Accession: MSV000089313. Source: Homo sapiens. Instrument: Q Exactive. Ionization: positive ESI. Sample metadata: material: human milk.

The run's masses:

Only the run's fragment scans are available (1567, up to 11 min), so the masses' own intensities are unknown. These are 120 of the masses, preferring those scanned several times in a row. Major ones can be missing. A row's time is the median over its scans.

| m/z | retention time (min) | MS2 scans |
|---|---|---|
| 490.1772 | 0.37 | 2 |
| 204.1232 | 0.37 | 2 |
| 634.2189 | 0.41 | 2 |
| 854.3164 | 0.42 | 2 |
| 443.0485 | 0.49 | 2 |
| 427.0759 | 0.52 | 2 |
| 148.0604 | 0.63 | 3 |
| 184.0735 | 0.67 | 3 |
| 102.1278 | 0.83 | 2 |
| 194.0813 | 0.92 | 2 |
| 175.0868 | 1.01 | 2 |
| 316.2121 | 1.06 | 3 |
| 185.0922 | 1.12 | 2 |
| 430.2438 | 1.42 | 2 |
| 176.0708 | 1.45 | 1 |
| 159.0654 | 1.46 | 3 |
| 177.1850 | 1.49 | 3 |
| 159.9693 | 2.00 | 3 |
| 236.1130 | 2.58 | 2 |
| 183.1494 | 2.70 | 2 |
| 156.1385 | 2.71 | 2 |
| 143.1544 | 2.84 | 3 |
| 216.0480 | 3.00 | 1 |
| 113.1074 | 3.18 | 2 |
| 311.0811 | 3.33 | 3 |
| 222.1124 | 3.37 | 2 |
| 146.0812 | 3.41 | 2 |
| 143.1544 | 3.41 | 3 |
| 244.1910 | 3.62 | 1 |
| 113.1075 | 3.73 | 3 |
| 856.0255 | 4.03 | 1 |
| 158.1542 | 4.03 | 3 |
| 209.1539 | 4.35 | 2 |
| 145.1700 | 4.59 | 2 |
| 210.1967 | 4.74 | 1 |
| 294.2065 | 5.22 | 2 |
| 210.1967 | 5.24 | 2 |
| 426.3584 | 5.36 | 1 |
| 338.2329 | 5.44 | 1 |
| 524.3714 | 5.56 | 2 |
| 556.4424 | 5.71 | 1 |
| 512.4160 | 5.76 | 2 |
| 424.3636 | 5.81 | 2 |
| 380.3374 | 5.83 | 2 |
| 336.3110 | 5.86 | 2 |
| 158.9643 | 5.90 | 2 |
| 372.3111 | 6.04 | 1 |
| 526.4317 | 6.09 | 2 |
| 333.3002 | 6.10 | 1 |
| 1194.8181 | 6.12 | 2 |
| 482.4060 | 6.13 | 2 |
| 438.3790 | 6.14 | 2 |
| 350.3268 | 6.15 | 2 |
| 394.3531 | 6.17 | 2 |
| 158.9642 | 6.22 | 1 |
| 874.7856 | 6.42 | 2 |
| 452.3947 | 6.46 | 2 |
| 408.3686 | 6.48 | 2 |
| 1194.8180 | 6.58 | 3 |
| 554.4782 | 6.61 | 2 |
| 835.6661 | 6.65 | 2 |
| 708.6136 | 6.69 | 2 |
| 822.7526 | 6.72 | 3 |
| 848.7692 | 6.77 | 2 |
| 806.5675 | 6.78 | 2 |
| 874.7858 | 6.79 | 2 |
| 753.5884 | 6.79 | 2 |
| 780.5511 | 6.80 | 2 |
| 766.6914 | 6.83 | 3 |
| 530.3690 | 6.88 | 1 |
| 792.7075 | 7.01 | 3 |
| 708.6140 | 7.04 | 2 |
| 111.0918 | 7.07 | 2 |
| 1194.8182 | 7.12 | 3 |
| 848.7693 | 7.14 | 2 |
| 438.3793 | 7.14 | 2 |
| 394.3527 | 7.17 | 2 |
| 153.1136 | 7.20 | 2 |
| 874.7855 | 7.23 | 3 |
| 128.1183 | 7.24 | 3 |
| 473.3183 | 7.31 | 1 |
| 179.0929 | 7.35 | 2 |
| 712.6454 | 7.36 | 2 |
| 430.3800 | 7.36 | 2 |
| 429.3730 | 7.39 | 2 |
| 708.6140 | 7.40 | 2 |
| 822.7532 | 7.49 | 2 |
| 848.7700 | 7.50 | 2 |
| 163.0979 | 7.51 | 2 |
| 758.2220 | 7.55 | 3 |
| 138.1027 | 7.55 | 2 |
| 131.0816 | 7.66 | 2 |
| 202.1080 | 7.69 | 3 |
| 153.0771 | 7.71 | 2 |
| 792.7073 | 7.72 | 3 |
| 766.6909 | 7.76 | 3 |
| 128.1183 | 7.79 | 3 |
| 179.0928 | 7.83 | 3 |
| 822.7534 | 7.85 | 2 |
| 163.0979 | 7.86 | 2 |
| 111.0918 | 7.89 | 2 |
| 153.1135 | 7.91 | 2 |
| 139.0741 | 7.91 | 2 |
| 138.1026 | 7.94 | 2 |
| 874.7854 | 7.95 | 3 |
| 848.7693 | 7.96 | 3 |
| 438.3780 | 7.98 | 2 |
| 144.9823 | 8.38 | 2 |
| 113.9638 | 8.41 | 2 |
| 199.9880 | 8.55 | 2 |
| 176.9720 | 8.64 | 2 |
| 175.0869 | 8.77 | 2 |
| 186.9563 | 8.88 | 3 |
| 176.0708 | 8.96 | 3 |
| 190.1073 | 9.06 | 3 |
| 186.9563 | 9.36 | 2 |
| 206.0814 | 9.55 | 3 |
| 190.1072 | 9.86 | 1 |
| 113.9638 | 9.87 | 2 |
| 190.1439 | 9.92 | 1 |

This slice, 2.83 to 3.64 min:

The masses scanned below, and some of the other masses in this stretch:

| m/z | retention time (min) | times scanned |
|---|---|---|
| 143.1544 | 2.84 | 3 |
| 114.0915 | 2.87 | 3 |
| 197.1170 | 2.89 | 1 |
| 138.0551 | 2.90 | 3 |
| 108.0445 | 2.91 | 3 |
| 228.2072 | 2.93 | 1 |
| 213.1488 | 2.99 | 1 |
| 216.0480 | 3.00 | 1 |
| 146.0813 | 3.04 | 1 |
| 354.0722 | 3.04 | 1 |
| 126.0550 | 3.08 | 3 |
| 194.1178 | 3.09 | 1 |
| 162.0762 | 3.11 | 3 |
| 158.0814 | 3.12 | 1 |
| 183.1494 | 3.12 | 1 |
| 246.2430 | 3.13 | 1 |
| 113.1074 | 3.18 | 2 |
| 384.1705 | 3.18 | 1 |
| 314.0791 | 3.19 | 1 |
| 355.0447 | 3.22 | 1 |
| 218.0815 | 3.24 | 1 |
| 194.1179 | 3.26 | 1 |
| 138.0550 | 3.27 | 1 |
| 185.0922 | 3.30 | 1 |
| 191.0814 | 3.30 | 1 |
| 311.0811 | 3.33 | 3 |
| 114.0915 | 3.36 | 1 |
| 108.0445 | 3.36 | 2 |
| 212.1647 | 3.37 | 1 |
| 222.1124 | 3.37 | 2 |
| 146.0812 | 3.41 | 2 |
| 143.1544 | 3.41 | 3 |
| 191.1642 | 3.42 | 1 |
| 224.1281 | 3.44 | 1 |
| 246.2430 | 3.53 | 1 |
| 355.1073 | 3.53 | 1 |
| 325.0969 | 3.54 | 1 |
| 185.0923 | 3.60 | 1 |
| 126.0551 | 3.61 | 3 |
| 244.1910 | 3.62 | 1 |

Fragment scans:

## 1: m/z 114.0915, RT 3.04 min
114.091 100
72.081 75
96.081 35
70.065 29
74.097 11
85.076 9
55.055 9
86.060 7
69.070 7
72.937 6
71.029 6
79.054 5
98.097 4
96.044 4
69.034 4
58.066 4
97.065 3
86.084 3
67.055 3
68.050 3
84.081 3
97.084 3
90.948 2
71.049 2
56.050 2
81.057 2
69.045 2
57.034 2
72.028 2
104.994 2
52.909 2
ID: Ion formula C6H12NO+; adduct and structure open.
Peak assignments:
114.091 precursor
97.065 C6H9O+ (NH3 lost)
96.081 C6H10N+ (H2O lost)
86.060 C4H8NO+ (C2H4 lost)
79.054 C6H7+ (H2O + NH3 lost)
72.081 C4H10N+ (C2H2O lost)
70.065 C4H8N+ (C2H4O lost)
69.070 C5H9+ (CH3NO lost)
69.034 C4H5O+ (C2H7N lost)
67.055 C5H7+ (CH5NO lost)
58.066 C3H8N+ (C3H4O lost)
55.055 C4H7+ (C2H5NO lost)

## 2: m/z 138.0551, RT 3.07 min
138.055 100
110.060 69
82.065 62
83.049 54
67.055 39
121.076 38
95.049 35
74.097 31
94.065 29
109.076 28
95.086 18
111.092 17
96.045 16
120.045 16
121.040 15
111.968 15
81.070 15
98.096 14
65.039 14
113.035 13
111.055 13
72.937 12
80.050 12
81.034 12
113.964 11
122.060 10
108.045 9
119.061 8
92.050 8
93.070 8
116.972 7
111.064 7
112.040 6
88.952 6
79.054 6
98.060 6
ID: Ion formula C7H8NO2+; adduct and structure open.
Peak assignments:
138.055 precursor
120.045 C7H6NO+ (H2O lost)
112.040 C5H6NO2+ (C2H2 lost)
110.060 C6H8NO+ (CO lost)
108.045 C6H6NO+ (CH2O lost)
96.045 C5H6NO+ (C2H2O lost)
95.049 C6H7O+ (HNCO lost)
94.065 C6H8N+ (CO2 lost)
92.050 C6H6N+ (CH2O2 lost)
83.049 C5H7O+ (C2HNO lost)
82.065 C5H8N+ (C2O2 lost)
81.034 C5H5O+ (C2H3NO lost)
80.050 C5H6N+ (C2H2O2 lost)
79.054 C6H7+ (CHNO2 lost)
67.055 C5H7+ (C2HNO2 lost)
65.039 C5H5+ (C2H3NO2 lost)

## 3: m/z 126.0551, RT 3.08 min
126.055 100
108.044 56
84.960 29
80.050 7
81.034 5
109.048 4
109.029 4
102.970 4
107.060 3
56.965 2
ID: Ion C6H8NO2+, likely [M+H]+ of C6H7NO2; structure open. Likely class: Phenols.
Peak assignments:
126.055 precursor
109.029 C6H5O2+ (NH3 lost)
108.044 C6H6NO+ (H2O lost)
81.034 C5H5O+ (CH3NO lost)
80.050 C5H6N+ (CH2O2 lost)
Possible structures for C6H7NO2 [M+H]+ (probability):
4-aminobenzene-1,3-diol, Nc1ccc(O)cc1O: 0.11
4-Aminocatechol, Nc1ccc(O)c(O)c1: 0.11
3-aminobenzene-1,2-diol, Nc1cccc(O)c1O: 0.07
2-aminobenzene-1,3-diol, Nc1c(O)cccc1O: 0.05
aminohydroquinone, Nc1cc(O)ccc1O: 0.04
not listed: 0.62

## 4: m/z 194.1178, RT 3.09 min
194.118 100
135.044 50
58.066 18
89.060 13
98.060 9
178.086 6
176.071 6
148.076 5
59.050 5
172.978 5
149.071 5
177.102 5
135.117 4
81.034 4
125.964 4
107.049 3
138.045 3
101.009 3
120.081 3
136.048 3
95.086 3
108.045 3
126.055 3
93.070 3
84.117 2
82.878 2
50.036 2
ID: Ion formula C11H16NO2+; adduct and structure open.
Peak assignments:
194.118 precursor
178.086 C10H12NO2+ (CH4 lost)
148.076 C9H10NO+ (C2H6O lost)
135.117 C10H15+ (CHNO2 lost)
135.044 C8H7O2+ (C3H9N lost)
126.055 C6H8NO2+ (C5H8 lost)
120.081 C8H10N+ (C3H6O2 lost)
108.045 C6H6NO+ (C5H10O lost)
107.049 C7H7O+ (C4H9NO lost)
98.060 C5H8NO+ (C6H8O lost)
95.086 C7H11+ (C4H5NO2 lost)
93.070 C7H9+
81.034 C5H5O+
59.050 C3H7O+
58.066 C3H8N+
Possible structures (probability):
(3-carboxyphenyl)methyl-trimethylazanium, C[N+](C)(C)Cc1cccc(C(=O)O)c1 as [M]+: 0.22
(4-carboxyphenyl)methyl-trimethylazanium, C[N+](C)(C)Cc1ccc(C(=O)O)cc1 as [M]+: 0.15
1,3-Benzodioxolylbutanamine, CCC(N)Cc1ccc2c(c1)OCO2 as [M+H]+: 0.08
C[N+](C)(C)Cc1ccc2c(c1)OCO2 as [M]+ (in silico): 0.03
not listed: 0.52

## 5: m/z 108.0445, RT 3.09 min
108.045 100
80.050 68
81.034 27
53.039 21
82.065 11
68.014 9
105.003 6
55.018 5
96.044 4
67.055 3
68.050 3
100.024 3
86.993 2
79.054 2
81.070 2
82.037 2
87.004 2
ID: Ion formula C6H6NO+; adduct and structure open.
Peak assignments:
108.045 precursor
81.034 C5H5O+ (HCN lost)
80.050 C5H6N+ (CO lost)
68.014 C3H2NO+ (C3H4 lost)
55.018 C3H3O+ (C3H3N lost)
53.039 C4H5+ (C2HNO lost)
Possible structures (probability):
3-amino-4-hydroxycyclohexa-2,5-dien-1-one, NC1=CC(=O)C=CC1O as [M+H-H2O]+: 0.18
Pyridine-3-carbaldehyde, O=Cc1cccnc1 as [M+H]+: 0.05
not listed: 0.77

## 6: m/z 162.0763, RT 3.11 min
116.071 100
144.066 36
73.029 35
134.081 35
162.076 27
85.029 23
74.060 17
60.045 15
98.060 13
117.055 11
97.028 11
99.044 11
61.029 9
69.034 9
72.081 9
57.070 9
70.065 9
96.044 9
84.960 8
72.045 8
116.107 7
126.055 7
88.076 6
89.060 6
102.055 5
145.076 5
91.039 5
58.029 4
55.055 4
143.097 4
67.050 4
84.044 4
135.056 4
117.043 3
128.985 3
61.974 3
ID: Ion formula C6H12NO4+; adduct and structure open.
Peak assignments:
162.076 precursor
144.066 C6H10NO3+ (H2O lost)
134.081 C5H12NO3+ (CO lost)
126.055 C6H8NO2+ (2 H2O lost)
117.055 C5H9O3+ (CH3NO lost)
116.071 C5H10NO2+ (CH2O2 lost)
102.055 C4H8NO2+ (C2H4O2 lost)
99.044 C5H7O2+ (CH5NO2 lost)
98.060 C5H8NO+ (CH2O2 + H2O lost)
97.028 C5H5O2+
96.044 C5H6NO+
91.039 C3H7O3+ (C3H5NO lost)
89.060 C4H9O2+ (C2H3NO2 lost)
88.076 C4H10NO+ (C2H2O3 lost)
85.029 C4H5O2+ (C2H7NO2 lost)
74.060 C3H8NO+ (C3H4O3 lost)
73.029 C3H5O2+ (C3H7NO2 lost)
72.081 C4H10N+ (C2H2O4 lost)
72.045 C3H6NO+ (C3H6O3 lost)
70.065 C4H8N+ (C2H4O4 lost)
69.034 C4H5O+ (C2H7NO3 lost)
61.029 C2H5O2+
60.045 C2H6NO+
58.029 C2H4NO+
57.070 C4H9+
55.055 C4H7+

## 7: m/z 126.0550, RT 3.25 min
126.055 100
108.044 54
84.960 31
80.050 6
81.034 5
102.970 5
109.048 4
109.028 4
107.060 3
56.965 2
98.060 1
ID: Ion C6H8NO2+, likely [M+H]+ of C6H7NO2; structure open.
Peak assignments:
126.055 precursor
109.028 C6H5O2+ (NH3 lost)
108.044 C6H6NO+ (H2O lost)
81.034 C5H5O+ (CH3NO lost)
80.050 C5H6N+ (CH2O2 lost)
Possible structures for C6H7NO2 [M+H]+ (probability):
4-aminobenzene-1,3-diol, Nc1ccc(O)cc1O: 0.06
4-Aminocatechol, Nc1ccc(O)c(O)c1: 0.06
3-aminobenzene-1,2-diol, Nc1cccc(O)c1O: 0.06
2-aminobenzene-1,3-diol, Nc1c(O)cccc1O: 0.05
aminohydroquinone, Nc1cc(O)ccc1O: 0.04
not listed: 0.73

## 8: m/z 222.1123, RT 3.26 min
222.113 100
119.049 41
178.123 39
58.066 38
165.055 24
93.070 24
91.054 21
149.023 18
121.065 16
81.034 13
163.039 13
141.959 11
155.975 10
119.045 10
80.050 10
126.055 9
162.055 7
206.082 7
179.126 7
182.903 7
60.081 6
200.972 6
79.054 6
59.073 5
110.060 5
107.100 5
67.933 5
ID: Ion formula C12H16NO3+; adduct and structure open.
Peak assignments:
222.113 precursor
206.082 C11H12NO3+ (CH4 lost)
178.123 C11H16NO+ (CO2 lost)
165.055 C9H9O3+ (C3H7N lost)
163.039 C9H7O3+ (C3H9N lost)
162.055 C9H8NO2+ (C3H8O lost)
149.023 C8H5O3+ (C4H11N lost)
126.055 C6H8NO2+ (C6H8O lost)
121.065 C8H9O+
119.049 C8H7O+
110.060 C6H8NO+
93.070 C7H9+
91.054 C7H7+
81.034 C5H5O+
80.050 C5H6N+
79.054 C6H7+
60.081 C3H10N+
58.066 C3H8N+

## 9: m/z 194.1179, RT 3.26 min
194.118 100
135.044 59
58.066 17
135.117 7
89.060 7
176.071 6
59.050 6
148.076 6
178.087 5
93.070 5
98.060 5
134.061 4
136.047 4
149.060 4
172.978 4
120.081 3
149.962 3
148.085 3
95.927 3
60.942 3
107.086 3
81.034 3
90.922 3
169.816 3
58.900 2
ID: Ion formula C11H16NO2+; adduct and structure open.
Peak assignments:
194.118 precursor
178.087 C10H12NO2+ (CH4 lost)
149.060 C9H9O2+ (C2H7N lost)
148.076 C9H10NO+ (C2H6O lost)
135.117 C10H15+ (CHNO2 lost)
135.044 C8H7O2+ (C3H9N lost)
134.061 C8H8NO+ (C3H8O lost)
120.081 C8H10N+ (C3H6O2 lost)
107.086 C8H11+ (C3H5NO2 lost)
98.060 C5H8NO+ (C6H8O lost)
93.070 C7H9+
81.034 C5H5O+
59.050 C3H7O+
58.066 C3H8N+
Possible structures (probability):
(3-carboxyphenyl)methyl-trimethylazanium, C[N+](C)(C)Cc1cccc(C(=O)O)c1 as [M]+: 0.22
(4-carboxyphenyl)methyl-trimethylazanium, C[N+](C)(C)Cc1ccc(C(=O)O)cc1 as [M]+: 0.17
1,3-Benzodioxolylbutanamine, CCC(N)Cc1ccc2c(c1)OCO2 as [M+H]+: 0.11
C[N+](C)(C)CC(=O)c1ccc(O)cc1 as [M]+ (in silico): 0.03
not listed: 0.47

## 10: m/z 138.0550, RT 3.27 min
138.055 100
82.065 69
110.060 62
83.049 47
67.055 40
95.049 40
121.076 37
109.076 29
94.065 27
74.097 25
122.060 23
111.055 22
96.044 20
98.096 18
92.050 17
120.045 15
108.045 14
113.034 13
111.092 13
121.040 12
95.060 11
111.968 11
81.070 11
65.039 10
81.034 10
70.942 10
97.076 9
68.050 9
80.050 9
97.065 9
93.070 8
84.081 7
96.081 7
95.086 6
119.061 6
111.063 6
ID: Ion formula C7H8NO2+; adduct and structure open.
Peak assignments:
138.055 precursor
120.045 C7H6NO+ (H2O lost)
110.060 C6H8NO+ (CO lost)
108.045 C6H6NO+ (CH2O lost)
96.044 C5H6NO+ (C2H2O lost)
95.049 C6H7O+ (HNCO lost)
94.065 C6H8N+ (CO2 lost)
92.050 C6H6N+ (CH2O2 lost)
83.049 C5H7O+ (C2HNO lost)
82.065 C5H8N+ (C2O2 lost)
81.034 C5H5O+ (C2H3NO lost)
80.050 C5H6N+ (C2H2O2 lost)
68.050 C4H6N+ (C3H2O2 lost)
67.055 C5H7+ (C2HNO2 lost)
65.039 C5H5+ (C2H3NO2 lost)

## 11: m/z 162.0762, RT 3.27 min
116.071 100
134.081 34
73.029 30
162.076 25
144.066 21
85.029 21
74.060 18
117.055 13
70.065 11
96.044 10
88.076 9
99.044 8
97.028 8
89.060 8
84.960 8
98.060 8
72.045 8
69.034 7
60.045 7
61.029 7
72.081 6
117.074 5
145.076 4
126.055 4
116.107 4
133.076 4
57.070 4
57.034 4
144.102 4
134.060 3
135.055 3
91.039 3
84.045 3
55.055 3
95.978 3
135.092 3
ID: Ion formula C6H12NO4+; adduct and structure open.
Peak assignments:
162.076 precursor
144.066 C6H10NO3+ (H2O lost)
134.081 C5H12NO3+ (CO lost)
126.055 C6H8NO2+ (2 H2O lost)
117.055 C5H9O3+ (CH3NO lost)
116.071 C5H10NO2+ (CH2O2 lost)
99.044 C5H7O2+ (CH5NO2 lost)
98.060 C5H8NO+ (CH2O2 + H2O lost)
97.028 C5H5O2+
96.044 C5H6NO+
89.060 C4H9O2+ (C2H3NO2 lost)
88.076 C4H10NO+ (C2H2O3 lost)
85.029 C4H5O2+ (C2H7NO2 lost)
74.060 C3H8NO+ (C3H4O3 lost)
73.029 C3H5O2+ (C3H7NO2 lost)
72.081 C4H10N+ (C2H2O4 lost)
72.045 C3H6NO+ (C3H6O3 lost)
70.065 C4H8N+ (C2H4O4 lost)
69.034 C4H5O+ (C2H7NO3 lost)
61.029 C2H5O2+
60.045 C2H6NO+

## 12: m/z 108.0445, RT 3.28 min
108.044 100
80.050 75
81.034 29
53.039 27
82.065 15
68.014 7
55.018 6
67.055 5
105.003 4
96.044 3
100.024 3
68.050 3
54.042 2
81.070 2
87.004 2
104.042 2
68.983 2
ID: Ion formula C6H6NO+; adduct and structure open.
Peak assignments:
108.044 precursor
81.034 C5H5O+ (HCN lost)
80.050 C5H6N+ (CO lost)
68.014 C3H2NO+ (C3H4 lost)
55.018 C3H3O+ (C3H3N lost)
53.039 C4H5+ (C2HNO lost)
Possible structures (probability):
3-amino-4-hydroxycyclohexa-2,5-dien-1-one, NC1=CC(=O)C=CC1O as [M+H-H2O]+: 0.09
Pyridine-3-carbaldehyde, O=Cc1cccnc1 as [M+H]+: 0.05
not listed: 0.86

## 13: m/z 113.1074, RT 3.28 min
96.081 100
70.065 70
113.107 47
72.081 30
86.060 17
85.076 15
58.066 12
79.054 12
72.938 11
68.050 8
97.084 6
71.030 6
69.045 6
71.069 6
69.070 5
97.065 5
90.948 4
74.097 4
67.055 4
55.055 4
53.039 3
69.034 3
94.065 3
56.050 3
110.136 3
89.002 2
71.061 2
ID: Ion formula C6H13N2+; adduct and structure open.
Peak assignments:
113.107 precursor
96.081 C6H10N+ (NH3 lost)
85.076 C4H9N2+ (C2H4 lost)
74.097 C4H12N+ (C2HN lost)
72.081 C4H10N+ (C2H3N lost)
70.065 C4H8N+ (C2H5N lost)
69.070 C5H9+ (CH4N2 lost)
69.045 C3H5N2+ (C3H8 lost)
68.050 C4H6N+ (C2H7N lost)
67.055 C5H7+ (CH6N2 lost)
58.066 C3H8N+ (C3H5N lost)

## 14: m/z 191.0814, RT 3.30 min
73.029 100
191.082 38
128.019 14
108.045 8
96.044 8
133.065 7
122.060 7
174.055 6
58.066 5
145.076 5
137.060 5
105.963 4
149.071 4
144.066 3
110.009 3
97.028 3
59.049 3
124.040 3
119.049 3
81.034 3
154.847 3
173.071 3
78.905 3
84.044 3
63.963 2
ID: Tentative composition C10H11N2O2+.
Peak assignments:
191.082 precursor
174.055 C10H8NO2+ (NH3 lost)
145.076 C9H9N2+ (CH2O2 lost)
137.060 C8H9O2+ (C2H2N2 lost)
133.065 C9H9O+ (CH2N2O lost)
122.060 C7H8NO+ (C3H3NO lost)
108.045 C6H6NO+ (C4H5NO lost)
96.044 C5H6NO+ (C5H5NO lost)
73.029 C3H5O2+

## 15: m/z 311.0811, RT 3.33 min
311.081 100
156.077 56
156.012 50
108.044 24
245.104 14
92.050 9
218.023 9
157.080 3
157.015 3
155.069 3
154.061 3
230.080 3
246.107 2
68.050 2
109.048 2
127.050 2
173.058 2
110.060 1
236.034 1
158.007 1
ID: [M+H]+, C12H14N4O4S, COc1cc(NS(=O)(=O)c2ccc(N)cc2)nc(OC)n1, Sulfadimethoxine [level 2] Alternative with the same formula: Sulfadoxine (COc1ncnc(NS(=O)(=O)c2ccc(N)cc2)c1OC).
Peak assignments:
311.081 precursor
245.104 C12H13N4O2+ (H2O2S lost)
218.023 C6H8N3O4S+ (C6H7N lost)
156.077 C6H10N3O2+
156.012 C6H6NO2S+
154.061 C6H8N3O2+
127.050 C5H7N2O2+
110.060 C6H8NO+
108.044 C6H6NO+
92.050 C6H6N+

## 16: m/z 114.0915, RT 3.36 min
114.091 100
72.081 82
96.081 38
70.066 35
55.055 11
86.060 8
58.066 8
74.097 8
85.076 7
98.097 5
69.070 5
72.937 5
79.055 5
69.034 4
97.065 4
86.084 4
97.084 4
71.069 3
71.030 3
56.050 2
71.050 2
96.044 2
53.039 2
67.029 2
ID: Ion formula C6H12NO+; adduct and structure open.
Peak assignments:
114.091 precursor
97.065 C6H9O+ (NH3 lost)
96.081 C6H10N+ (H2O lost)
86.060 C4H8NO+ (C2H4 lost)
79.055 C6H7+ (H2O + NH3 lost)
72.081 C4H10N+ (C2H2O lost)
70.066 C4H8N+ (C2H4O lost)
69.070 C5H9+ (CH3NO lost)
69.034 C4H5O+ (C2H7N lost)
58.066 C3H8N+ (C3H4O lost)
55.055 C4H7+ (C2H5NO lost)

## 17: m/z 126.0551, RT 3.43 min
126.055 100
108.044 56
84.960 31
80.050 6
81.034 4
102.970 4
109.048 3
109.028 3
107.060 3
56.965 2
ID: Ion C6H8NO2+, likely [M+H]+ of C6H7NO2; structure open.
Peak assignments:
126.055 precursor
109.028 C6H5O2+ (NH3 lost)
108.044 C6H6NO+ (H2O lost)
81.034 C5H5O+ (CH3NO lost)
80.050 C5H6N+ (CH2O2 lost)
Possible structures for C6H7NO2 [M+H]+ (probability):
4-aminobenzene-1,3-diol, Nc1ccc(O)cc1O: 0.11
4-Aminocatechol, Nc1ccc(O)c(O)c1: 0.11
3-aminobenzene-1,2-diol, Nc1cccc(O)c1O: 0.07
2-aminobenzene-1,3-diol, Nc1c(O)cccc1O: 0.05
aminohydroquinone, Nc1cc(O)ccc1O: 0.04
not listed: 0.62

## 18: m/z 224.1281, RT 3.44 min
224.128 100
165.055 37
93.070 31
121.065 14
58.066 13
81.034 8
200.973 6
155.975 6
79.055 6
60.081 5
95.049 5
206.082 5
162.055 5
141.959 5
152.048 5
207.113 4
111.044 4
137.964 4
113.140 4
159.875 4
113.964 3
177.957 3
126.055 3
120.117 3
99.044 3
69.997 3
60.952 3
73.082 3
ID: Ion formula C12H18NO3+; adduct and structure open.
Peak assignments:
224.128 precursor
165.055 C9H9O3+ (C3H9N lost)
162.055 C9H8NO2+
152.048 C8H8O3+•
126.055 C6H8NO2+ (C6H10O lost)
121.065 C8H9O+
111.044 C6H7O2+
99.044 C5H7O2+
95.049 C6H7O+
93.070 C7H9+
81.034 C5H5O+
79.055 C6H7+
60.081 C3H10N+
58.066 C3H8N+

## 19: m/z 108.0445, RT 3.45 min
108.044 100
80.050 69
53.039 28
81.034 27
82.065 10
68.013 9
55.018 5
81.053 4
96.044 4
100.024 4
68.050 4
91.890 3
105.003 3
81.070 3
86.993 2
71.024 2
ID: Ion formula C6H6NO+; adduct and structure open.
Peak assignments:
108.044 precursor
81.034 C5H5O+ (HCN lost)
80.050 C5H6N+ (CO lost)
68.013 C3H2NO+ (C3H4 lost)
55.018 C3H3O+ (C3H3N lost)
53.039 C4H5+ (C2HNO lost)
Possible structures (probability):
3-amino-4-hydroxycyclohexa-2,5-dien-1-one, NC1=CC(=O)C=CC1O as [M+H-H2O]+: 0.09
Pyridine-3-carbaldehyde, O=Cc1cccnc1 as [M+H]+: 0.05
not listed: 0.86

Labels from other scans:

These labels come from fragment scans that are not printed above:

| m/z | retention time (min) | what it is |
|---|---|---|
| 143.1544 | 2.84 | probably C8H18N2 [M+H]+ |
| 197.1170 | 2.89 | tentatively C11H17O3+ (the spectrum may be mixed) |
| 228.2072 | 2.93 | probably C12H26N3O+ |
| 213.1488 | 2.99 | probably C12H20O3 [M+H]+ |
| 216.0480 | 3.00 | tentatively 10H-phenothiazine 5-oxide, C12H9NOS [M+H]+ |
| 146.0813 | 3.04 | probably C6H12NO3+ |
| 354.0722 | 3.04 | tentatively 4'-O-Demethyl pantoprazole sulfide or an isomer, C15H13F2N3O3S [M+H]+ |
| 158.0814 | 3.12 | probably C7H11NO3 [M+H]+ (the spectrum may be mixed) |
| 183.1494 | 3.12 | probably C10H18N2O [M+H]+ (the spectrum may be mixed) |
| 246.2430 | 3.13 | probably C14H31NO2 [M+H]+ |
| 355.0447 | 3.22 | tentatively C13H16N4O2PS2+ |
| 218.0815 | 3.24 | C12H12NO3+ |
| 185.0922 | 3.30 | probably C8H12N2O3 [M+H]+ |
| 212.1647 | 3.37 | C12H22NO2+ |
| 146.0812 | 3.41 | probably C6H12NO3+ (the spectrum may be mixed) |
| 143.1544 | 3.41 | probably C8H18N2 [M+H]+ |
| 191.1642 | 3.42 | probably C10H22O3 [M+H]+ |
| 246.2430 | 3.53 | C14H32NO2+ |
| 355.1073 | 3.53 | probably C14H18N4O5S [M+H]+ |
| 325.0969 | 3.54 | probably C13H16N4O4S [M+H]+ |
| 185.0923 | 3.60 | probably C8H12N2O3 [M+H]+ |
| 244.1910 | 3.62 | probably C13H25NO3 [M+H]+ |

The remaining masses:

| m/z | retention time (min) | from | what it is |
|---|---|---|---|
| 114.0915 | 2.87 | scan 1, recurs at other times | C6H12NO+ (perhaps background, or a peak's tail) |
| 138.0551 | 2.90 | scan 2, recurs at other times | C7H8NO2+ (perhaps background, or a peak's tail) |
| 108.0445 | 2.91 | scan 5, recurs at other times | C6H6NO+ (perhaps background, or a peak's tail) |
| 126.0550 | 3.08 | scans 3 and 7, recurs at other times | probably C6H7NO2 [M+H]+ (perhaps background, or a peak's tail) |
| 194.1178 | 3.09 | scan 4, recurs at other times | C11H16NO2+ (perhaps background, or a peak's tail) |
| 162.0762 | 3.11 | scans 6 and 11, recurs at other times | C6H12NO4+ (perhaps background, or a peak's tail) |
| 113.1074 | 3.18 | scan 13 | C6H13N2+ |
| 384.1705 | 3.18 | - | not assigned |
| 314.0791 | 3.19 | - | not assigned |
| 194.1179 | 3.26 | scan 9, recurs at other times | C11H16NO2+ (perhaps background, or a peak's tail) |
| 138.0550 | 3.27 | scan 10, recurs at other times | C7H8NO2+ (perhaps background, or a peak's tail) |
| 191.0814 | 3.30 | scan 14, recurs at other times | tentatively C10H11N2O2+ (perhaps background, or a peak's tail) |
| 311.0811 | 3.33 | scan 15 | putatively Sulfadimethoxine or an isomer, C12H14N4O4S [M+H]+, often an added standard |
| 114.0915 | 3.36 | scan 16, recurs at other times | C6H12NO+ (perhaps background, or a peak's tail) |
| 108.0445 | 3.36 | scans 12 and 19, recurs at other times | C6H6NO+ (perhaps background, or a peak's tail) |
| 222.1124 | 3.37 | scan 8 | C12H16NO3+ |
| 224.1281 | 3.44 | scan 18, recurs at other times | C12H18NO3+ (perhaps background, or a peak's tail) |
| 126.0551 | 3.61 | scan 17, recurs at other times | probably C6H7NO2 [M+H]+ (perhaps background, or a peak's tail) |